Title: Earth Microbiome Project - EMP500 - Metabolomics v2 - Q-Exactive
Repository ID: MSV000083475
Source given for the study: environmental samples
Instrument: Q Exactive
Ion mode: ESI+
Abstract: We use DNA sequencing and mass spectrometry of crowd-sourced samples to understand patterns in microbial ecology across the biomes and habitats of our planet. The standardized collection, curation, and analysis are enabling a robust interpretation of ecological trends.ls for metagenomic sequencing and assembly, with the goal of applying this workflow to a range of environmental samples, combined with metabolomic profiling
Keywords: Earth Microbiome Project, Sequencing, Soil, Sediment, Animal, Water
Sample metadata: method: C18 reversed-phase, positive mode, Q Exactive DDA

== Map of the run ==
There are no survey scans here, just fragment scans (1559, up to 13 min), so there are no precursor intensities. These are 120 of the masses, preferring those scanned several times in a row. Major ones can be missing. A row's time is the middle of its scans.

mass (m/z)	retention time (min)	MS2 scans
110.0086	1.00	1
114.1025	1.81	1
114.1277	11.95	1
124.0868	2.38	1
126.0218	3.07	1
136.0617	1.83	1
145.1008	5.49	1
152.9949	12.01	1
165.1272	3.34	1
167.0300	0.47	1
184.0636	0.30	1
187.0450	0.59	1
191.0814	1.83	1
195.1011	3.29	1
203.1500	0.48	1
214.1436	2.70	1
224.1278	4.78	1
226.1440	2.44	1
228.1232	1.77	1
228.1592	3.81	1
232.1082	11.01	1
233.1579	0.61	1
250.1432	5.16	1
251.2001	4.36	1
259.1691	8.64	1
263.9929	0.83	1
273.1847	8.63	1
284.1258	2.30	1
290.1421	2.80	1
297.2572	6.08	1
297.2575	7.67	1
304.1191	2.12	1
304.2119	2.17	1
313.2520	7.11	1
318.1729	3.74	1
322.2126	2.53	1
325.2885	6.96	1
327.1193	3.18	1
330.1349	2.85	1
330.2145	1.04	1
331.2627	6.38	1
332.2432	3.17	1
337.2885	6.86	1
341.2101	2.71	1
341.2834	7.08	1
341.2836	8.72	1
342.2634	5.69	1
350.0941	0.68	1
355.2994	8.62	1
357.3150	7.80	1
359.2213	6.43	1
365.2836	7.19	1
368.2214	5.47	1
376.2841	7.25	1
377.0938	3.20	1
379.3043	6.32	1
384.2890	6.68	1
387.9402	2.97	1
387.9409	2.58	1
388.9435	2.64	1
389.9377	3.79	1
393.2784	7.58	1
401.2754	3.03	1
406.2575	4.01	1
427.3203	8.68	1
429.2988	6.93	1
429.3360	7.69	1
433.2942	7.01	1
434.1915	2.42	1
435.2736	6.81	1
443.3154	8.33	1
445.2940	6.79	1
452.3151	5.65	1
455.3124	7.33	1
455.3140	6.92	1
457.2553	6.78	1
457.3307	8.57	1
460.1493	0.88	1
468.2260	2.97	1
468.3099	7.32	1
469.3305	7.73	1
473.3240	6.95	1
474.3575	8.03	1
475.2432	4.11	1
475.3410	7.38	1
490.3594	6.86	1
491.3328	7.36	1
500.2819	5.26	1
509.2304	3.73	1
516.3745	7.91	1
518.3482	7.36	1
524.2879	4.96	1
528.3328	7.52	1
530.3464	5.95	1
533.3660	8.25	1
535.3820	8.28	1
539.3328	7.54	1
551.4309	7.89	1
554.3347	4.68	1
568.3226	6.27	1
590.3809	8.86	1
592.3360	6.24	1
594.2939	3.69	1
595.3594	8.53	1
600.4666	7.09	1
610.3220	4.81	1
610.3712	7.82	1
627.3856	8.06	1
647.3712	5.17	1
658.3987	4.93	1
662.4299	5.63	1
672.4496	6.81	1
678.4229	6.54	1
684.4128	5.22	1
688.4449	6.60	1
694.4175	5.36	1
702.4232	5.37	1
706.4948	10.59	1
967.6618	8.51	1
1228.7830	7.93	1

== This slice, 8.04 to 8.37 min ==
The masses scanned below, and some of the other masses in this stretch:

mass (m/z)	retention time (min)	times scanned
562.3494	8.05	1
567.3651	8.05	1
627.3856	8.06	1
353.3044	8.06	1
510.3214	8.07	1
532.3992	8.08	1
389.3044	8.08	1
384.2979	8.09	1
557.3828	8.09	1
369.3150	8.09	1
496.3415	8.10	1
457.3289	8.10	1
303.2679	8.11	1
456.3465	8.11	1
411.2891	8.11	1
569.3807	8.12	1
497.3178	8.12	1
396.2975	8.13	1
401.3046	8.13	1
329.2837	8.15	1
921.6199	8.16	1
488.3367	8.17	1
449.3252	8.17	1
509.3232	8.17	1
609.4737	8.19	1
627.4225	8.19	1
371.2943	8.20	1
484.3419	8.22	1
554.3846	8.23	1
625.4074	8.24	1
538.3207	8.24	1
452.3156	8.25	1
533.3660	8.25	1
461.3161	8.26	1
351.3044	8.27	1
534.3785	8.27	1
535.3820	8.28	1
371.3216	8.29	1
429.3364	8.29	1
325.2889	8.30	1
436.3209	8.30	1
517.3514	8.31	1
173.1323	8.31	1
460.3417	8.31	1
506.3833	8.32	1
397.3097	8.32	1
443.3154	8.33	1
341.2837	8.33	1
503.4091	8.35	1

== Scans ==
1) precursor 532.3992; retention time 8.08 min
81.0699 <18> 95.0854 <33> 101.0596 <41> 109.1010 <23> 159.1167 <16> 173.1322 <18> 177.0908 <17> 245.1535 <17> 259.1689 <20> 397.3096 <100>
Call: Composition C32H54NO5+; not identified further.
Peak assignments:
  397.3096: C27H41O2+
  259.1689: C17H23O2+
  245.1535: C16H21O2+
  177.0908: C11H13O2+
  173.1322: C13H17+
  159.1167: C12H15+
  109.1010: C8H13+
  101.0596: C5H9O2+
  95.0854: C7H11+
  81.0699: C6H9+

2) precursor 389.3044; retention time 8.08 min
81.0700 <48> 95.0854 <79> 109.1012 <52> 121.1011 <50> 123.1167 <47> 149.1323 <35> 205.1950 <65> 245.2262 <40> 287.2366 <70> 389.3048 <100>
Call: Composition C25H41O3+; not identified further.
Peak assignments:
  389.3048: C25H41O3+ precursor
  287.2366: C20H31O+
  245.2262: C18H29+
  205.1950: C15H25+
  149.1323: C11H17+
  109.1012: C8H13+
  95.0854: C7H11+
  81.0700: C6H9+

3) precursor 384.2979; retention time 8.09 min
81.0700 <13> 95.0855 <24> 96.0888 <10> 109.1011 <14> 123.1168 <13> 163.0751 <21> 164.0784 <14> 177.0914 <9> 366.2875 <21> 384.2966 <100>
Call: Tentative composition C26H39O2+. What was isolated is the M+1 isotope of that ion.

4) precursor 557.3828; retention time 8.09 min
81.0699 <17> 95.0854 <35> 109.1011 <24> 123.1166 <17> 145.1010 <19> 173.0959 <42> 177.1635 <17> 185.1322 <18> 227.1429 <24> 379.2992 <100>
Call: Ion C34H53O6+, likely [M+H]+ of C34H52O6; structure open. Class: Prenol lipids.
Peak assignments:
  379.2992: C27H39O+
  227.1429: C16H19O+
  185.1322: C14H17+
  177.1635: C13H21+
  173.0959: C12H13O+
  145.1010: C11H13+
  109.1011: C8H13+
  95.0854: C7H11+
  81.0699: C6H9+

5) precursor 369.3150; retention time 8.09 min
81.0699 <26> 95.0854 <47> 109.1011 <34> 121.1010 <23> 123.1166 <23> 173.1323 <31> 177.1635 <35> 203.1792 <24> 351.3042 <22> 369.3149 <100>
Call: Composition C26H41O+; not identified further.
Peak assignments:
  369.3149: C26H41O+ precursor
  351.3042: C26H39+ loss of H2O
  203.1792: C15H23+
  177.1635: C13H21+
  173.1323: C13H17+
  109.1011: C8H13+
  95.0854: C7H11+
  81.0699: C6H9+

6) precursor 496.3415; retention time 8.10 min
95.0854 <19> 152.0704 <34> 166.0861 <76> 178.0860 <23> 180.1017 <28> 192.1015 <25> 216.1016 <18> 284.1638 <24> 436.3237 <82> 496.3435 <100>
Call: Composition C31H46NO4+; not identified further.
Peak assignments:
  496.3435: C31H46NO4+ precursor
  284.1638: C18H22NO2+
  216.1016: C13H14NO2+
  192.1015: C11H14NO2+
  180.1017: C10H14NO2+
  178.0860: C10H12NO2+
  166.0861: C9H12NO2+
  152.0704: C8H10NO2+
  95.0854: C7H11+

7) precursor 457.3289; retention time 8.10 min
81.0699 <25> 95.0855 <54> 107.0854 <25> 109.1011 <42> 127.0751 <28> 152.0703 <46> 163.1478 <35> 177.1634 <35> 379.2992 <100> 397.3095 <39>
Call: Composition C29H45O4+; not identified further. Class: Prenol lipids.
Peak assignments:
  397.3095: C27H41O2+ loss of C2H4O2
  379.2992: C27H39O+ loss of C2H6O3
  177.1634: C13H21+
  163.1478: C12H19+
  127.0751: C7H11O2+
  109.1011: C8H13+
  107.0854: C8H11+
  95.0855: C7H11+
  81.0699: C6H9+

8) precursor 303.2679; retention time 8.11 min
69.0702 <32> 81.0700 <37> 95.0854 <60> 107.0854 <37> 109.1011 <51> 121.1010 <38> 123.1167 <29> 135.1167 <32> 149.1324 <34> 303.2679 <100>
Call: Composition C21H35O+; not identified further.
Peak assignments:
  303.2679: C21H35O+ precursor
  149.1324: C11H17+
  109.1011: C8H13+
  107.0854: C8H11+
  95.0854: C7H11+
  81.0700: C6H9+
  69.0702: C5H9+

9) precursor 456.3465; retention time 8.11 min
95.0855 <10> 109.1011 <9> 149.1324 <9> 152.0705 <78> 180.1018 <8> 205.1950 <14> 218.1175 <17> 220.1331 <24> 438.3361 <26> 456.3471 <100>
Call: Composition C29H46NO3+; not identified further.
Peak assignments:
  456.3471: C29H46NO3+ precursor
  438.3361: C29H44NO2+ loss of H2O
  220.1331: C13H18NO2+
  218.1175: C13H16NO2+
  205.1950: C15H25+
  180.1018: C10H14NO2+
  152.0705: C8H10NO2+
  149.1324: C11H17+
  109.1011: C8H13+
  95.0855: C7H11+

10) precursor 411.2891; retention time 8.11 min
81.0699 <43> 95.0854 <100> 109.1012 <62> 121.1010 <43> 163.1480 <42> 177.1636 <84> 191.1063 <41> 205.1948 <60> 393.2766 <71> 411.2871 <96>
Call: Composition C27H39O3+; not identified further.
Peak assignments:
  411.2871: C27H39O3+ precursor
  205.1948: C15H25+
  191.1063: C12H15O2+
  177.1636: C13H21+
  163.1480: C12H19+
  109.1012: C8H13+
  95.0854: C7H11+
  81.0699: C6H9+

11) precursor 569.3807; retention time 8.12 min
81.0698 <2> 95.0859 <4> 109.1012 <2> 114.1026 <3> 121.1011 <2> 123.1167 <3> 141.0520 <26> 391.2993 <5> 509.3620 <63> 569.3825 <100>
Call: Ion C33H54NaO6+, likely [M+Na]+ of C33H54O6; structure open. Class: Prenol lipids.
Peak assignments:
  569.3825: C33H54NaO6+ precursor
  509.3620: C33H49O4+
  141.0520: C5H10NaO3+
  95.0859: C7H11+

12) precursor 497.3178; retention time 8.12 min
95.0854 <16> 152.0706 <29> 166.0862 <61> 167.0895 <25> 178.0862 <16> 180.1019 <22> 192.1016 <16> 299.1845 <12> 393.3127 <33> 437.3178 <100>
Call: By mass alone: 166.0862 C9H12NO2+, 152.0706 C8H10NO2+, 95.0854 C7H11+. No formula scored well. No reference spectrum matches.

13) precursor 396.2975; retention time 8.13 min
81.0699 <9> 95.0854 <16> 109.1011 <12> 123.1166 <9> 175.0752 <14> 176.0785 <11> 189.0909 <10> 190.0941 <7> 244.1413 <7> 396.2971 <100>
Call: Tentative composition C27H39O2+. What was isolated is the M+1 isotope of that ion.

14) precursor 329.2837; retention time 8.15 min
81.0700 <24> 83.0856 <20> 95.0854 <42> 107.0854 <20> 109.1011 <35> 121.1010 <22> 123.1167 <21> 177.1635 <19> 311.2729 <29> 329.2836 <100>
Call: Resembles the [M+H-H2O]+ spectrum of 24(S)-hydroxycholesterol (CC(C)C(O)CCC(C)C1CCC2C3CC=C4CC(O)CCC4(C)C3CCC12C, m/z 385.3465); the precursor differs by -C4H8. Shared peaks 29, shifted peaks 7. Ion formula C23H37O+. The scaffold is a hypothesis.
Peak assignments:
  329.2836: C23H37O+ precursor
  311.2729: C23H35+ loss of H2O
  177.1635: C13H21+
  109.1011: C8H13+
  107.0854: C8H11+
  95.0854: C7H11+
  83.0856: C6H11+
  81.0700: C6H9+

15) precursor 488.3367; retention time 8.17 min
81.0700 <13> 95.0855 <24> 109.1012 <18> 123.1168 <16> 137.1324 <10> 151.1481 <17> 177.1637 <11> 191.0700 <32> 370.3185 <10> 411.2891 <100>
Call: Composition C29H46NO5+; not identified further. Class: Prenol lipids.
Peak assignments:
  411.2891: C27H39O3+ loss of C2H7NO2
  191.0700: C11H11O3+
  177.1637: C13H21+
  151.1481: C11H19+
  137.1324: C10H17+
  109.1012: C8H13+
  95.0855: C7H11+
  81.0700: C6H9+

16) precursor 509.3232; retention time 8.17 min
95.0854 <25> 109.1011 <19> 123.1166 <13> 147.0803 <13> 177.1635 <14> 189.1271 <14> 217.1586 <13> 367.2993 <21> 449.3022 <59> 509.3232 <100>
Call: Ion C30H46NaO5+, likely [M+Na]+ of C30H46O5; structure open.
Peak assignments:
  509.3232: C30H46NaO5+ precursor
  449.3022: C28H42NaO3+ loss of C2H4O2
  367.2993: C26H39O+
  217.1586: C15H21O+
  189.1271: C13H17O+
  177.1635: C13H21+
  147.0803: C10H11O+
  109.1011: C8H13+
  95.0854: C7H11+

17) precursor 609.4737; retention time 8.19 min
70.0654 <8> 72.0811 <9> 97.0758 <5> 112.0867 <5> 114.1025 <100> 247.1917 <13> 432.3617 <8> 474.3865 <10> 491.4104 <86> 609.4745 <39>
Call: By mass alone: 114.1025 C5H12N3+, 112.0867 C5H10N3+, 72.0811 C4H10N+, 70.0654 C4H8N+. Candidate ion formulas, none certain: C37H61N4O3+ 0.11. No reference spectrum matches.

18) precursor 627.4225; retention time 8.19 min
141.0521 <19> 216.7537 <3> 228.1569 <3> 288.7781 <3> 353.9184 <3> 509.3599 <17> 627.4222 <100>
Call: Tentative composition C36H60NaO7+.
Peak assignments:
  627.4222: C36H60NaO7+ precursor
  141.0521: C5H10NaO3+

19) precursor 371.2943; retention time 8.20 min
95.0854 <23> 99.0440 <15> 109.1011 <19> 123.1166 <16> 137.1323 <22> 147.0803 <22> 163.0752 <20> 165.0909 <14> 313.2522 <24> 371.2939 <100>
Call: Composition C25H39O2+; not identified further.
Peak assignments:
  371.2939: C25H39O2+ precursor
  313.2522: C22H33O+ loss of C3H6O
  165.0909: C10H13O2+
  163.0752: C10H11O2+
  147.0803: C10H11O+
  137.1323: C10H17+
  109.1011: C8H13+
  99.0440: C5H7O2+
  95.0854: C7H11+

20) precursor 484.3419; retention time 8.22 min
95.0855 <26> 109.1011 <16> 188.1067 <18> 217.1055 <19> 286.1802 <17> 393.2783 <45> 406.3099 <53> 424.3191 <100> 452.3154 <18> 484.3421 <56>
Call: Ion C30H46NO4+, likely [M+H]+ of C30H45NO4; structure open.
Peak assignments:
  484.3421: C30H46NO4+ precursor
  452.3154: C29H42NO3+ loss of CH4O
  424.3191: C28H42NO2+ loss of C2H4O2
  406.3099: C28H40NO+ loss of C2H6O3
  393.2783: C27H37O2+ loss of C3H9NO2
  286.1802: C18H24NO2+
  188.1067: C12H14NO+
  109.1011: C8H13+
  95.0855: C7H11+

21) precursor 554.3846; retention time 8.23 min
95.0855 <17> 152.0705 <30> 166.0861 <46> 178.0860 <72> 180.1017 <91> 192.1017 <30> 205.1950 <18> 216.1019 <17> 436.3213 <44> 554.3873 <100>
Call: Candidate ion formulas, none certain: C34H52NO5+ 0.54. Assuming C34H52NO5+: peaks explained: 436.3213 C29H42NO2+, 216.1019 C13H14NO2+, 205.1950 C15H25+, 192.1017 C11H14NO2+, 180.1017 C10H14NO2+, 178.0860 C10H12NO2+, 166.0861 C9H12NO2+, 152.0705 C8H10NO2+, 95.0855 C7H11+. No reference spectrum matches.

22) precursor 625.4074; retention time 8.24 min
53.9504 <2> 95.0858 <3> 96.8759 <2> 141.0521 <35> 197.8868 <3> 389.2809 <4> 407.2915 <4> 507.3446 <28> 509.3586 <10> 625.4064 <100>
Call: Ion C36H58NaO7+, likely [M+Na]+ of C36H58O7; structure open. Class: Prenol lipids.
Peak assignments:
  625.4064: C36H58NaO7+ precursor
  509.3586: C31H50NaO4+
  407.2915: C26H40NaO2+
  389.2809: C26H38NaO+
  141.0521: C5H10NaO3+
  95.0858: C7H11+
Possible structures for C36H58O7 [M+Na]+ (probability):
  argentinic acid B methyl ester, COC(=O)CCC1(C)C(C(C)(C)O)CC(OC(=O)C(O)C(C)C)C2(C)C3=CCC(C4COC(C=C(C)C)C4)C3(C)CCC12, p=0.33
  not listed, p=0.67

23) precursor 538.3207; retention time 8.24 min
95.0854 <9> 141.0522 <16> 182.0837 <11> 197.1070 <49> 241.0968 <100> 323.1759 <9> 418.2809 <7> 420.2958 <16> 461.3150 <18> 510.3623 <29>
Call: By mass alone: 95.0854 C7H11+. No formula scored well. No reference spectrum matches.

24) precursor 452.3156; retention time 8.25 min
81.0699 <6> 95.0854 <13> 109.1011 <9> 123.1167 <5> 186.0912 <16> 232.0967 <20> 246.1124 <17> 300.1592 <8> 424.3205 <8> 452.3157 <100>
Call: Composition C29H42NO3+; not identified further.
Peak assignments:
  452.3157: C29H42NO3+ precursor
  424.3205: C28H42NO2+ loss of CO
  300.1592: C18H22NO3+
  246.1124: C14H16NO3+
  232.0967: C13H14NO3+
  186.0912: C12H12NO+
  109.1011: C8H13+
  95.0854: C7H11+
  81.0699: C6H9+

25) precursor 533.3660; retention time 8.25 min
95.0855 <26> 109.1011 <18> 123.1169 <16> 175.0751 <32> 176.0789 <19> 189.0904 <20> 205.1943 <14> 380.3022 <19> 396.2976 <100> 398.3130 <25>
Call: Tentative composition C31H50NO6+. What was isolated is the M+1 isotope of that ion.

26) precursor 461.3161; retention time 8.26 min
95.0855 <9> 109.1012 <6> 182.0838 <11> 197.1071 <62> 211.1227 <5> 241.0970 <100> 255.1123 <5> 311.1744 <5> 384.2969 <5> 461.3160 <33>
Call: Tentative composition C30H41N2O2+.
Peak assignments:
  461.3160: C30H41N2O2+ precursor
  311.1744: C19H23N2O2+
  255.1123: C15H15N2O2+
  241.0970: C14H13N2O2+
  211.1227: C14H15N2+
  197.1071: C13H13N2+
  182.0838: C12H10N2+•
  109.1012: C8H13+
  95.0855: C7H11+

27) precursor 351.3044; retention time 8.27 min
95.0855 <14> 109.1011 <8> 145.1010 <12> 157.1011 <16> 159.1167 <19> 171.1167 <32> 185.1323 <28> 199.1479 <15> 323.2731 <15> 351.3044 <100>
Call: Tentative composition C26H39+.
Peak assignments:
  351.3044: C26H39+ precursor
  323.2731: C24H35+ loss of C2H4
  199.1479: C15H19+
  185.1323: C14H17+
  171.1167: C13H15+
  159.1167: C12H15+
  157.1011: C12H13+
  145.1010: C11H13+
  109.1011: C8H13+
  95.0855: C7H11+

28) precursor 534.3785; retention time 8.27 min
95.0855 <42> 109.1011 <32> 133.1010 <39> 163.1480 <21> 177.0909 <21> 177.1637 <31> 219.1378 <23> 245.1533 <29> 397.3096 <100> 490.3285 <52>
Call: Composition C31H52NO6+; not identified further. Class: Prenol lipids.
Peak assignments:
  490.3285: C29H46O6+•
  397.3096: C27H41O2+
  245.1533: C16H21O2+
  219.1378: C14H19O2+
  177.1637: C13H21+
  177.0909: C11H13O2+
  163.1480: C12H19+
  109.1011: C8H13+
  95.0855: C7H11+

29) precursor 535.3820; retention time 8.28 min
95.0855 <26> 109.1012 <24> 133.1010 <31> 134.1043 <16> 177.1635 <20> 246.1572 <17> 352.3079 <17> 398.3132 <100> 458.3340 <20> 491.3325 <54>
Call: Composition C31H52NO6+; not identified further. What was isolated is the M+1 isotope of that ion.

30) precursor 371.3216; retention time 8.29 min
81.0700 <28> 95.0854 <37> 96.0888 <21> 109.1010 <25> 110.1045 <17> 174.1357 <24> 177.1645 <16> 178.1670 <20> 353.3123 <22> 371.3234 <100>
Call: By mass alone: 109.1010 C8H13+, 95.0854 C7H11+, 81.0700 C6H9+. No formula scored well. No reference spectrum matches.

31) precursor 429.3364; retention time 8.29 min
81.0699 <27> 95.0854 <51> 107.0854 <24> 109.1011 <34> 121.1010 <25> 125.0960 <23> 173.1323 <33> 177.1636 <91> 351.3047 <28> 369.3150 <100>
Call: Ion C28H45O3+, likely [M+H]+ of C28H44O3; structure open.
Peak assignments:
  369.3150: C26H41O+ loss of C2H4O2
  351.3047: C26H39+ loss of C2H6O3
  177.1636: C13H21+
  173.1323: C13H17+
  125.0960: C8H13O+
  109.1011: C8H13+
  107.0854: C8H11+
  95.0854: C7H11+
  81.0699: C6H9+

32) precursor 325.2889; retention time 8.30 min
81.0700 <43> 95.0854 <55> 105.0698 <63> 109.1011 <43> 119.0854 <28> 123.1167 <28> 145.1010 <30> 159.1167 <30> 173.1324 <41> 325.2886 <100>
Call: Composition C24H37+; not identified further.
Peak assignments:
  325.2886: C24H37+ precursor
  173.1324: C13H17+
  159.1167: C12H15+
  145.1010: C11H13+
  119.0854: C9H11+
  109.1011: C8H13+
  105.0698: C8H9+
  95.0854: C7H11+
  81.0700: C6H9+

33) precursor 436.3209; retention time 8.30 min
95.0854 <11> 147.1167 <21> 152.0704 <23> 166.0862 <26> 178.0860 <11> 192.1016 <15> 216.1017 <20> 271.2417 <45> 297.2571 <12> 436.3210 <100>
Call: Tentative composition C29H42NO2+. Another ion of the same compound would help confirm this.
Peak assignments:
  436.3210: C29H42NO2+ precursor
  297.2571: C22H33+
  271.2417: C20H31+
  216.1017: C13H14NO2+
  192.1016: C11H14NO2+
  178.0860: C10H12NO2+
  166.0862: C9H12NO2+
  152.0704: C8H10NO2+
  147.1167: C11H15+
  95.0854: C7H11+

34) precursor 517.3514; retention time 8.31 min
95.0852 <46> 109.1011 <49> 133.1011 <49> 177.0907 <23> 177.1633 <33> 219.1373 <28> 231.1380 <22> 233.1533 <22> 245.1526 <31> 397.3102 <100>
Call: Composition C31H49O6+; not identified further. Class: Prenol lipids.
Peak assignments:
  397.3102: C27H41O2+
  245.1526: C16H21O2+
  233.1533: C15H21O2+
  231.1380: C15H19O2+
  219.1373: C14H19O2+
  177.1633: C13H21+
  177.0907: C11H13O2+
  109.1011: C8H13+
  95.0852: C7H11+

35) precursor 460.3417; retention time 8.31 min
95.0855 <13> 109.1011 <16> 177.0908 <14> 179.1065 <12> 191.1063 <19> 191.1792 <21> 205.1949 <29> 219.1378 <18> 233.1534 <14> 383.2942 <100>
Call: Composition C28H46NO4+; not identified further.
Peak assignments:
  383.2942: C26H39O2+ loss of C2H7NO2
  233.1534: C15H21O2+
  219.1378: C14H19O2+
  205.1949: C15H25+
  191.1792: C14H23+
  191.1063: C12H15O2+
  179.1065: C11H15O2+
  177.0908: C11H13O2+
  109.1011: C8H13+
  95.0855: C7H11+

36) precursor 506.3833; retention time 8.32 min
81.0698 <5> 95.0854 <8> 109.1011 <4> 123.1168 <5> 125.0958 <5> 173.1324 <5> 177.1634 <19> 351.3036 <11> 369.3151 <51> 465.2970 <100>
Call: Tentative composition C30H52NO5+. Some main peaks are unassigned, so the spectrum may be mixed.

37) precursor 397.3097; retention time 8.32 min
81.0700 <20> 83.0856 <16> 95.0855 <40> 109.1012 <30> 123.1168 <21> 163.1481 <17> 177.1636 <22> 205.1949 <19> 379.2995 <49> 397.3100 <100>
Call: Composition C27H41O2+; not identified further.
Peak assignments:
  397.3100: C27H41O2+ precursor
  379.2995: C27H39O+ loss of H2O
  205.1949: C15H25+
  177.1636: C13H21+
  163.1481: C12H19+
  109.1012: C8H13+
  95.0855: C7H11+
  83.0856: C6H11+
  81.0700: C6H9+

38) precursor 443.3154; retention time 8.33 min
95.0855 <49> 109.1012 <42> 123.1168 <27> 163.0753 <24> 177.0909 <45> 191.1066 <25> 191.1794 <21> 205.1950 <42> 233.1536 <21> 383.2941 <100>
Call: Composition C28H43O4+; not identified further.
Peak assignments:
  383.2941: C26H39O2+ loss of C2H4O2
  233.1536: C15H21O2+
  205.1950: C15H25+
  191.1794: C14H23+
  191.1066: C12H15O2+
  177.0909: C11H13O2+
  163.0753: C10H11O2+
  109.1012: C8H13+
  95.0855: C7H11+

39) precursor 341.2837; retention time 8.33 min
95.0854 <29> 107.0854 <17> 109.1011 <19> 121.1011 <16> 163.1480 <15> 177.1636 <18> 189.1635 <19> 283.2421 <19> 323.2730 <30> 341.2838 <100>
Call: Composition C24H37O+; not identified further. Class: Steroids and steroid derivatives.
Peak assignments:
  341.2838: C24H37O+ precursor
  323.2730: C24H35+ loss of H2O
  283.2421: C21H31+ loss of C3H6O
  189.1635: C14H21+
  177.1636: C13H21+
  163.1480: C12H19+
  109.1011: C8H13+
  107.0854: C8H11+
  95.0854: C7H11+

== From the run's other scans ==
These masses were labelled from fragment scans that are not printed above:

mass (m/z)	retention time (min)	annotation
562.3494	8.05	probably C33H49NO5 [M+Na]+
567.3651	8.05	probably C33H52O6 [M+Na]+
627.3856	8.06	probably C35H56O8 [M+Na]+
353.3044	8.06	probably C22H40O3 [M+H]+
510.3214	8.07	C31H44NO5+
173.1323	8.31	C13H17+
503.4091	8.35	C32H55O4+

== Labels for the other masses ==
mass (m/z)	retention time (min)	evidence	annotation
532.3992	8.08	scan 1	C32H54NO5+
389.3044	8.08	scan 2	C25H41O3+
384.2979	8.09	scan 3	perhaps an isotope peak of C26H39O2+
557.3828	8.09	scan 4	probably C34H52O6 [M+H]+
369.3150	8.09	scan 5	C26H41O+
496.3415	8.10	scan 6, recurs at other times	C31H46NO4+ (perhaps background, or a peak's tail)
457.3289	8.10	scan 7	C29H45O4+
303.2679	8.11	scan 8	C21H35O+
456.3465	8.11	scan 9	C29H46NO3+
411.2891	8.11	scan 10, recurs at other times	C27H39O3+ (perhaps background, or a peak's tail)
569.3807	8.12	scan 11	probably C33H54O6 [M+Na]+
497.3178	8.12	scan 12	unlabelled
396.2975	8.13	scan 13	perhaps an isotope peak of C27H39O2+
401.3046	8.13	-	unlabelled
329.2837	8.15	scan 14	C23H37O+
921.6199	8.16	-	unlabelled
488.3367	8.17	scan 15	C29H46NO5+
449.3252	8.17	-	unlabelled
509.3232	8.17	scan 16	probably C30H46O5 [M+Na]+
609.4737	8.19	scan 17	unlabelled
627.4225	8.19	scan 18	tentatively C36H60NaO7+
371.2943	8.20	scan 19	C25H39O2+
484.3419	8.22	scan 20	probably C30H45NO4 [M+H]+
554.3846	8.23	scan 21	unlabelled
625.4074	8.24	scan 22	probably C36H58O7 [M+Na]+
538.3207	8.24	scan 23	unlabelled
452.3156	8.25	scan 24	C29H42NO3+
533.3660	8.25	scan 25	perhaps an isotope peak of C31H50NO6+
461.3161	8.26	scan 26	tentatively C30H41N2O2+
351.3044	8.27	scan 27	tentatively C26H39+
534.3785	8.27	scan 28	C31H52NO6+
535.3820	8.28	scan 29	perhaps an isotope peak of C31H52NO6+
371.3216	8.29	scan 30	unlabelled
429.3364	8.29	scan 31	probably C28H44O3 [M+H]+
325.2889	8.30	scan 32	C24H37+
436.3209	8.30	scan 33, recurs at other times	tentatively C29H42NO2+ (perhaps background, or a peak's tail)
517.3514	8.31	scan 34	C31H49O6+
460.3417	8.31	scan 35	C28H46NO4+
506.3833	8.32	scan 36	tentatively C30H52NO5+ (the spectrum may be mixed)
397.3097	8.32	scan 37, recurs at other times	C27H41O2+ (perhaps background, or a peak's tail)
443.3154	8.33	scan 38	C28H43O4+
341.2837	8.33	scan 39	C24H37O+